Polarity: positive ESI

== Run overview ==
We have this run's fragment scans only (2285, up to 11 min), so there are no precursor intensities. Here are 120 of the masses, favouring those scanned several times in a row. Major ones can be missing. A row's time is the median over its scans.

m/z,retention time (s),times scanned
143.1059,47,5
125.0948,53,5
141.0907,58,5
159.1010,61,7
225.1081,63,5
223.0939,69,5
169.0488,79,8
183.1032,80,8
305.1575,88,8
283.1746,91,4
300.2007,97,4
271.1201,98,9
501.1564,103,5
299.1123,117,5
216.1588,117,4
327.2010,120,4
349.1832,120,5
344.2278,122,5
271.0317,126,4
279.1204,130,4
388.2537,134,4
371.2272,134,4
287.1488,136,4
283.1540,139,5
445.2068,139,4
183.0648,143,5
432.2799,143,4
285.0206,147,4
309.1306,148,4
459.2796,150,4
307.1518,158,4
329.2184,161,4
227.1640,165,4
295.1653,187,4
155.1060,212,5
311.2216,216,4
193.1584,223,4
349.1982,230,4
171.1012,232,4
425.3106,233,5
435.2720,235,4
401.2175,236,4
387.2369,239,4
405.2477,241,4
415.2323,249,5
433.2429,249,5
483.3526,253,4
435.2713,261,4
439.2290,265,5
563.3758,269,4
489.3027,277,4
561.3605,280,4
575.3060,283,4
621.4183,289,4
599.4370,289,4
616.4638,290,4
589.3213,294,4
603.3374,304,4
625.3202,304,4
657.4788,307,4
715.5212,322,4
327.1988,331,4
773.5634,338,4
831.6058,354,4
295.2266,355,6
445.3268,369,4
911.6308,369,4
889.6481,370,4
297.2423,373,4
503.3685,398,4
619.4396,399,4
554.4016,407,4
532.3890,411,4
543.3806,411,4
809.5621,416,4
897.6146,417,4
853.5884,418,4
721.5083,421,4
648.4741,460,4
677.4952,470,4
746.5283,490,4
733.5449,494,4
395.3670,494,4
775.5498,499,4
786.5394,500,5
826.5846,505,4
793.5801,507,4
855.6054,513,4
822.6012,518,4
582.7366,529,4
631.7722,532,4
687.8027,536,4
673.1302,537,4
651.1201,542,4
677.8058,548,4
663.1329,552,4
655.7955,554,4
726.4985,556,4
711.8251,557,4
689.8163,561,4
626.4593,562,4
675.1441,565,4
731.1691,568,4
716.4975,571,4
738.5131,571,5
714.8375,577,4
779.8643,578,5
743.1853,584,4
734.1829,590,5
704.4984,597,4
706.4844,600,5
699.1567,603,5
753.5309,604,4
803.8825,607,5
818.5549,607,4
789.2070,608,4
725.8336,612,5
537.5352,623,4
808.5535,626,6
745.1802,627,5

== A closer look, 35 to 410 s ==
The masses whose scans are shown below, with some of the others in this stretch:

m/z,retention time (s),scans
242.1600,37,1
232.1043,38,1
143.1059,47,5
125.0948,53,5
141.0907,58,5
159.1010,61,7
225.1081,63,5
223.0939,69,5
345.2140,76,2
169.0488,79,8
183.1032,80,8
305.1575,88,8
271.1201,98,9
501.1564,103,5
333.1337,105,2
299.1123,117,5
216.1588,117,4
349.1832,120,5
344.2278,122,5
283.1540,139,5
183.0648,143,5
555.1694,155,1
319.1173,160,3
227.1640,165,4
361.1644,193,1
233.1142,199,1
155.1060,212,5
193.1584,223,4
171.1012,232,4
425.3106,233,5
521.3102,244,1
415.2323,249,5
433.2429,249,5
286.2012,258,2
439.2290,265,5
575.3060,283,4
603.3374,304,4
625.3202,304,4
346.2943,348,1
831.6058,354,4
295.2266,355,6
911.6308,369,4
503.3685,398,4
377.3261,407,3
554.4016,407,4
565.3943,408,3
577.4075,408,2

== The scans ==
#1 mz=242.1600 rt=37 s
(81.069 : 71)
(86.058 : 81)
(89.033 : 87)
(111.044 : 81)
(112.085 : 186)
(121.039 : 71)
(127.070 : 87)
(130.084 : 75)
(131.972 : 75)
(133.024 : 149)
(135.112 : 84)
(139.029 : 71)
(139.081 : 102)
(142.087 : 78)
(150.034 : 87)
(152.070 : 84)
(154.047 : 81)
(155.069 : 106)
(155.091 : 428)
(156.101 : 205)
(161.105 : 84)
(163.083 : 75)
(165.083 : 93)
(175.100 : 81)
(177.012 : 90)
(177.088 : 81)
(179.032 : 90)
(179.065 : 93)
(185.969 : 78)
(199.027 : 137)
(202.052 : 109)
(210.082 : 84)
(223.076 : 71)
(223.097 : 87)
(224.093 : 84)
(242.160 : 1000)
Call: Small ions: 155.091 C6H11N4O+, 135.112 C5H15N2O2+, 81.069 C6H9+.

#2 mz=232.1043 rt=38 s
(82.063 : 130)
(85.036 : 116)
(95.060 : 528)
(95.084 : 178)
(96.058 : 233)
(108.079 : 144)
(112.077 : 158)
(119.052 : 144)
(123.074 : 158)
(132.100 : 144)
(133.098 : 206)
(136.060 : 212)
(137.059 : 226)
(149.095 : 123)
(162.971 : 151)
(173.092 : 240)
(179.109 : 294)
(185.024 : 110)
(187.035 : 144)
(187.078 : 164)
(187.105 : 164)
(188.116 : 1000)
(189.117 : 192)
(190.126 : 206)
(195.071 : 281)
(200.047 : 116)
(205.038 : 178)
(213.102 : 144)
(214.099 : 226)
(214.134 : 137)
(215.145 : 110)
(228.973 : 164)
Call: Small ions: 95.060 C5H7N2+.

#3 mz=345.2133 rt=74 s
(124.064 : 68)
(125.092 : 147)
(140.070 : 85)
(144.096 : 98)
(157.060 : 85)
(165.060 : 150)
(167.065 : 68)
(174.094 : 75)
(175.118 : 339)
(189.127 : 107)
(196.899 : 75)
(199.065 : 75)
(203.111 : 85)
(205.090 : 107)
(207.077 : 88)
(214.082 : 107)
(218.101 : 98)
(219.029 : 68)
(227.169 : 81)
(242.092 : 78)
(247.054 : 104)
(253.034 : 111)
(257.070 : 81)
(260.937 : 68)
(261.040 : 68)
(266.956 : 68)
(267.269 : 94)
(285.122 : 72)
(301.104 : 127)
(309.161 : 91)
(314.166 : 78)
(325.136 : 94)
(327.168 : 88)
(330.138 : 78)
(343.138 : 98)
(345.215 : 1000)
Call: Small ions: 157.060 C6H9N2O3+, 140.070 C7H10NO2+.

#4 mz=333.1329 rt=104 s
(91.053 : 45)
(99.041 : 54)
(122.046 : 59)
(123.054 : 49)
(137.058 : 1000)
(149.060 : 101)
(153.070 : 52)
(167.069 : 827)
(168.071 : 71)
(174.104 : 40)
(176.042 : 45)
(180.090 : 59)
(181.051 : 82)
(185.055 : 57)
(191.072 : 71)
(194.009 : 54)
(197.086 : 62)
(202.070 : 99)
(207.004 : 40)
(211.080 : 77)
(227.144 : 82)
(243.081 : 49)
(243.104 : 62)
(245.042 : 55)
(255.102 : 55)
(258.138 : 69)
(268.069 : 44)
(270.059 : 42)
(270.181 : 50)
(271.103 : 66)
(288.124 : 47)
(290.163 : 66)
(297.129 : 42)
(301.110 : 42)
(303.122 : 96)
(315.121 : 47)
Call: Ion formula C18H21O6+; adduct and structure open.
Peaks: 315.121 = C18H19O5+ | 303.122 = C17H19O5+ | 245.042 = C13H9O5+ | 167.069 = C9H11O3+ | 137.058 = C8H9O2+

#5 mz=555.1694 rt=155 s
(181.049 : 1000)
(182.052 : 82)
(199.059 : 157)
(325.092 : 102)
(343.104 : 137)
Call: Likely formula C25H30O14 ([M+H]+, ion C25H31O14+). Likely class: Tannins.
Peaks: 199.059 = C9H11O5+ | 181.049 = C9H9O4+

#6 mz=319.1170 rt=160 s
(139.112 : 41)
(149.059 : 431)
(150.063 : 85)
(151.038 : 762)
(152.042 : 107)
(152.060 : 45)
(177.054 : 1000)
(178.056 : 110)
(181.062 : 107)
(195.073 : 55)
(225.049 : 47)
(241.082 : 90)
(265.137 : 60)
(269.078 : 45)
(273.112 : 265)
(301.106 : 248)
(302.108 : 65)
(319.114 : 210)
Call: Likely formula C17H18O6 ([M+H]+, ion C17H19O6+).
Structure candidates for C17H18O6 [M+H]+, most likely first: COc1cc(C(=O)C(CO)c2ccc(O)c(OC)c2)ccc1O 0.41 | Erone, COc1cc(C(=O)C(CO)Oc2ccccc2OC)ccc1O 0.18 | COc1ccc(C(=O)C(O)Cc2ccc(O)c(OC)c2)c(O)c1 0.07 | COc1ccc(O)c(C(=O)C(CO)c2ccc(OC)c(O)c2)c1 0.04 | something else 0.30
Peaks: 319.114 = C17H19O6+ precursor | 301.106 = C17H17O5+ | 273.112 = C16H17O4+ | 269.078 = C16H13O4+ | 177.054 = C10H9O3+ | 151.038 = C8H7O3+ | 149.059 = C9H9O2+

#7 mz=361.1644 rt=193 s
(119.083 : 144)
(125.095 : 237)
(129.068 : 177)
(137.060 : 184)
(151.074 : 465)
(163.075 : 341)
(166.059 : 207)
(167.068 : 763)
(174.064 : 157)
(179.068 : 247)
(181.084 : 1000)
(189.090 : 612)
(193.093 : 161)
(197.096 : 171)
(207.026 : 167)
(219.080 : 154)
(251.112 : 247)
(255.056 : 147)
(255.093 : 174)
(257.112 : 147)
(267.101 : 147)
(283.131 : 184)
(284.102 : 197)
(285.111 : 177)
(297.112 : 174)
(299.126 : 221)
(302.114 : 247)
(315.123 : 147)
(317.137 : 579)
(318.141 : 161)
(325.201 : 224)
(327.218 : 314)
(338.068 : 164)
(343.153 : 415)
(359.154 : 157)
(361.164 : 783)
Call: Ion formula C20H25O6+; adduct and structure open.
Peaks: 361.164 = C20H25O6+ precursor | 343.153 = C20H23O5+ | 317.137 = C18H21O5+ | 302.114 = C17H18O5+• | 299.126 = C18H19O4+ | 285.111 = C17H17O4+ | 284.102 = C17H16O4+• | 283.131 = C18H19O3+ | 267.101 = C17H15O3+ | 189.090 = C12H13O2+ | 181.084 = C10H13O3+ | 167.068 = C9H11O3+ | 163.075 = C10H11O2+ | 151.074 = C9H11O2+ | 129.068 = C10H9+ | 125.095 = C8H13O+

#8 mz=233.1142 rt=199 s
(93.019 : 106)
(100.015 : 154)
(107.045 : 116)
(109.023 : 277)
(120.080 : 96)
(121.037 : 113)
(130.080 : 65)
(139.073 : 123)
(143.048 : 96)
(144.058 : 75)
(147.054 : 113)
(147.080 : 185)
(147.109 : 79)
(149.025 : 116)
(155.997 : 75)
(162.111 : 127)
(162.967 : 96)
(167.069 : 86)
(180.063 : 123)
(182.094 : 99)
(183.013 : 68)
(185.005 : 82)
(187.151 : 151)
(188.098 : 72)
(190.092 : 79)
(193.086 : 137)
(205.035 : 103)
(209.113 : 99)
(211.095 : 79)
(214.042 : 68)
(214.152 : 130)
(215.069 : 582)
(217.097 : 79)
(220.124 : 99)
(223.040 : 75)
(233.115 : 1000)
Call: Unknown.

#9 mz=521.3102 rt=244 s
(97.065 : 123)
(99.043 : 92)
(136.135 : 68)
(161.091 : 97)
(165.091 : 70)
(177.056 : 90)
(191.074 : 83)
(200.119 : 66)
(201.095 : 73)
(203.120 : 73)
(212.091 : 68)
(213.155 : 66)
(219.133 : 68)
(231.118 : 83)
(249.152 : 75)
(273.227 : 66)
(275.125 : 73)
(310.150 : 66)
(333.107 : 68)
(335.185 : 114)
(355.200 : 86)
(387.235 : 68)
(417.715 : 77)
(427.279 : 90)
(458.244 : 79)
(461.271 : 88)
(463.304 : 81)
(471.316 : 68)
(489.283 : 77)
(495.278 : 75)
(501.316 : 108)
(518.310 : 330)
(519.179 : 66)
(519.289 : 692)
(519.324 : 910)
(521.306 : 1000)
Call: Small ions: 161.091 C6H13N2O3+, 97.065 C6H9O+.

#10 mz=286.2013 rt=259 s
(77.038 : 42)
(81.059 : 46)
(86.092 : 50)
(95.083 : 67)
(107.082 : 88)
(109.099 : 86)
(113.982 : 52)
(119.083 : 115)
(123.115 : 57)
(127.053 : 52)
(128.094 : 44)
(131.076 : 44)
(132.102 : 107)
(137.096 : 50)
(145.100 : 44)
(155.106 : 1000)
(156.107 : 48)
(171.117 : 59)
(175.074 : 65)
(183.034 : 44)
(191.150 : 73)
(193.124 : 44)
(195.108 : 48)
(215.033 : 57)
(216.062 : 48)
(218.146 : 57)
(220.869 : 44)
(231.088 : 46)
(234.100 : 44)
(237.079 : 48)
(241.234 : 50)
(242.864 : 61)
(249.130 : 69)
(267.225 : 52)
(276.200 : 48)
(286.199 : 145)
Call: Ion formula C15H28NO4+; adduct and structure open.
Peaks: 286.199 = C15H28NO4+ precursor | 171.117 = C13H15+ | 155.106 = C9H15O2+ | 145.100 = C11H13+ | 132.102 = C6H14NO2+ | 127.053 = C10H7+ | 77.038 = C6H5+

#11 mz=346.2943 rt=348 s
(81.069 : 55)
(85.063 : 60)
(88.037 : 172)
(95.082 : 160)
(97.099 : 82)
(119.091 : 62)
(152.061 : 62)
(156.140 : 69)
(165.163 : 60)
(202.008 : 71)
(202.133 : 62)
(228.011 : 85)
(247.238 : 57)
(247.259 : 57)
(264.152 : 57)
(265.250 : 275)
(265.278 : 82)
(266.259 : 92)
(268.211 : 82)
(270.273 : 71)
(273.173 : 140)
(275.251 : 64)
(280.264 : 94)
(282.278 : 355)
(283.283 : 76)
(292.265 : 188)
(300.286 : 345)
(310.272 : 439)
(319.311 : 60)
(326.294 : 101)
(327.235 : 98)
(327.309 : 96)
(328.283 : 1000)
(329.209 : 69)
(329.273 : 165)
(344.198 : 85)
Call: Ion formula C19H40NO4+; adduct and structure open.
Peaks: 328.283 = C19H38NO3+ | 310.272 = C19H36NO2+ | 282.278 = C18H36NO+ | 265.250 = C18H33O+ | 165.163 = C12H21+ | 81.069 = C6H9+

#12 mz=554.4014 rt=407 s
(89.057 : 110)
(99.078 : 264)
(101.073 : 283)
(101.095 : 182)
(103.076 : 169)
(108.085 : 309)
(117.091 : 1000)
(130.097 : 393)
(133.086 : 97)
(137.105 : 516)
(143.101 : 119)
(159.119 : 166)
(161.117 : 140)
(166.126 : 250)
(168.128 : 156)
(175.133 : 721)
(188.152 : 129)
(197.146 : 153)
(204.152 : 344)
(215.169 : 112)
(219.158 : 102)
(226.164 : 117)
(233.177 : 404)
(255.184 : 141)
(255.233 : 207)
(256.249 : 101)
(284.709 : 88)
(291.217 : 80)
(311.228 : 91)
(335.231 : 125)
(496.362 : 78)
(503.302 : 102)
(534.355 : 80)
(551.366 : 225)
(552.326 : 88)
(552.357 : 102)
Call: Small ions: 161.117 C8H17O3+, 133.086 C6H13O3+, 130.097 C5H12N3O+, 117.091 C6H13O2+.

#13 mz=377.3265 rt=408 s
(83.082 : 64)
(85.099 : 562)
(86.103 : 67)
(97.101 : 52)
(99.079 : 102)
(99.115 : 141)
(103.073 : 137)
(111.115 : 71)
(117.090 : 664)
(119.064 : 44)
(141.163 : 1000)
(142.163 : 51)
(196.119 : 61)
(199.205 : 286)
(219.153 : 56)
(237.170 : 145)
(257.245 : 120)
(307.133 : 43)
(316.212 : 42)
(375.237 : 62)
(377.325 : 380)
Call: Likely formula C21H44O5 ([M+H]+, ion C21H45O5+). This scan alone may not settle the call.
Structure candidates for C21H44O5 [M+H]+, most likely first: 2-[2-[2-(2-tridecoxyethoxy)ethoxy]ethoxy]ethanol, CCCCCCCCCCCCCOCCOCCOCCOCCO 0.10 | something else 0.90
Peaks: 377.325 = C21H45O5+ precursor | 257.245 = C16H33O2+ | 199.205 = C13H27O+ | 141.163 = C10H21+ | 117.090 = C6H13O2+ | 99.079 = C6H11O+ | 97.101 = C7H13+

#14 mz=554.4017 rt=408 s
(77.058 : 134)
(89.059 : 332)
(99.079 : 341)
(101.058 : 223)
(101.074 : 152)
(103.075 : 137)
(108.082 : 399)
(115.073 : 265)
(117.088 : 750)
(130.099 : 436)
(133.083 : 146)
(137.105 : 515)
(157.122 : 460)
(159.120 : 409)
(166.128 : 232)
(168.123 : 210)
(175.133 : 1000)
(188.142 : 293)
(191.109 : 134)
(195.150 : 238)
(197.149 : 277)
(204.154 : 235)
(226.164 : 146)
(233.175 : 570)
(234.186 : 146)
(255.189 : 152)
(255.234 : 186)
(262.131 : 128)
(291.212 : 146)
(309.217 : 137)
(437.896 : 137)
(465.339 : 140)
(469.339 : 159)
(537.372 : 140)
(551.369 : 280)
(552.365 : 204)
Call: Neutral losses: NH3 to 537.372. Small ions: 168.123 C7H14N5+, 157.122 C9H17O2+, 103.075 C5H11O2+, 89.059 C4H9O2+. Commonly read as 89.059 (polyethylene glycol unit), though other structures fit.

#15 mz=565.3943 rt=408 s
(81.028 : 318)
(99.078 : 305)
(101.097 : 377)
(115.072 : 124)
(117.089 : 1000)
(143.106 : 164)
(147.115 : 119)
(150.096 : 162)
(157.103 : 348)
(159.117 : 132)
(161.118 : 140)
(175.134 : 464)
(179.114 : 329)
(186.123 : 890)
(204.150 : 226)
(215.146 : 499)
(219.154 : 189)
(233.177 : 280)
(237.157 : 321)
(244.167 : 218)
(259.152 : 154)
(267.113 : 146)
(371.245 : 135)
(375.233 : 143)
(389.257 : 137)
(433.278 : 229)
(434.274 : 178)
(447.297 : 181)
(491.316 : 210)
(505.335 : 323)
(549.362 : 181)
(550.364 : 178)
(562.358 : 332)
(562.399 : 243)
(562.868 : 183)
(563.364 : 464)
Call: Small ions: 159.117 C12H15+, 143.106 C8H15O2+.

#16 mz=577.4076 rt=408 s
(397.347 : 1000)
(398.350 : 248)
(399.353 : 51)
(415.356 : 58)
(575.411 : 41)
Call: Ion formula probably C34H57O7+. This scan alone may not settle the call.

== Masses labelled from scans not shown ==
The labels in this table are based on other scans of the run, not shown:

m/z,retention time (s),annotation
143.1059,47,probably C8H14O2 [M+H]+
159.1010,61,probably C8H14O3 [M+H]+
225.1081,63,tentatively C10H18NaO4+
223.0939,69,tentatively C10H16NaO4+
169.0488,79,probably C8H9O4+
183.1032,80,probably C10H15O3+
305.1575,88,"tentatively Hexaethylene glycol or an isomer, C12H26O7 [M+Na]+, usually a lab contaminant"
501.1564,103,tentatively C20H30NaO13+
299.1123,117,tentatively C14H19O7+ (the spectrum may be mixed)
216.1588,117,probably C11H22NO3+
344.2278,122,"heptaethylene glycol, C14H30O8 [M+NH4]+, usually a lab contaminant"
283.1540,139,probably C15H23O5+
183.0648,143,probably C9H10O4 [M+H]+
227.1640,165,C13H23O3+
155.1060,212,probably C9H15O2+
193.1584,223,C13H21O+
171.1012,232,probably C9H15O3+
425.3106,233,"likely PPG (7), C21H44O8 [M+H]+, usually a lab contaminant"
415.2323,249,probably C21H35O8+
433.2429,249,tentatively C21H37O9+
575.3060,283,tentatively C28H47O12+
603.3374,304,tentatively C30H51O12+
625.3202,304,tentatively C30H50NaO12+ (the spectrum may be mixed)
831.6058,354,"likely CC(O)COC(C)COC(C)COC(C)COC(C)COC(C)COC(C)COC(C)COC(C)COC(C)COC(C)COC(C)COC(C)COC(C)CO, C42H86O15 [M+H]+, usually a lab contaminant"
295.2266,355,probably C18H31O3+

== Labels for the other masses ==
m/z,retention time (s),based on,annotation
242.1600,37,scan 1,unlabelled
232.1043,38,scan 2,unlabelled
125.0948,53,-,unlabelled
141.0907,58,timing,probably [M+H-H2O]+ of the molecule that gives 159.1010 (C8H14O3)
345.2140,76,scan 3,unlabelled
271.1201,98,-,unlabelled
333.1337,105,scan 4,C18H21O6+
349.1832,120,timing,"probably [M+Na]+ of the molecule that gives 344.2278 (heptaethylene glycol), usually a lab contaminant"
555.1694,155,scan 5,probably C25H30O14 [M+H]+
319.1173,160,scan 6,probably C17H18O6 [M+H]+
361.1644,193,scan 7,C20H25O6+
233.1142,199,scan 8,unlabelled
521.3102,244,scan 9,unlabelled
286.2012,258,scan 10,C15H28NO4+
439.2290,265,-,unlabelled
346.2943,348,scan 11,C19H40NO4+
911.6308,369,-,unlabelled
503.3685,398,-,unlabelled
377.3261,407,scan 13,"probably C21H44O5 [M+H]+, in a PEG-type series, so probably a contaminant"
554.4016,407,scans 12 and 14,unlabelled
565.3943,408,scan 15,unlabelled
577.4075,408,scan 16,tentatively C34H57O7+

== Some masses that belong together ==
- At 61 s, 2 masses probably come from one molecule, C8H14O3: 159.1010 [M+H]+ and 141.0907 [M+H-H2O]+.
- At 122 s, 2 masses probably come from one molecule, heptaethylene glycol (C14H30O8), usually a lab contaminant: 344.2278 [M+NH4]+ and 349.1832 [M+Na]+.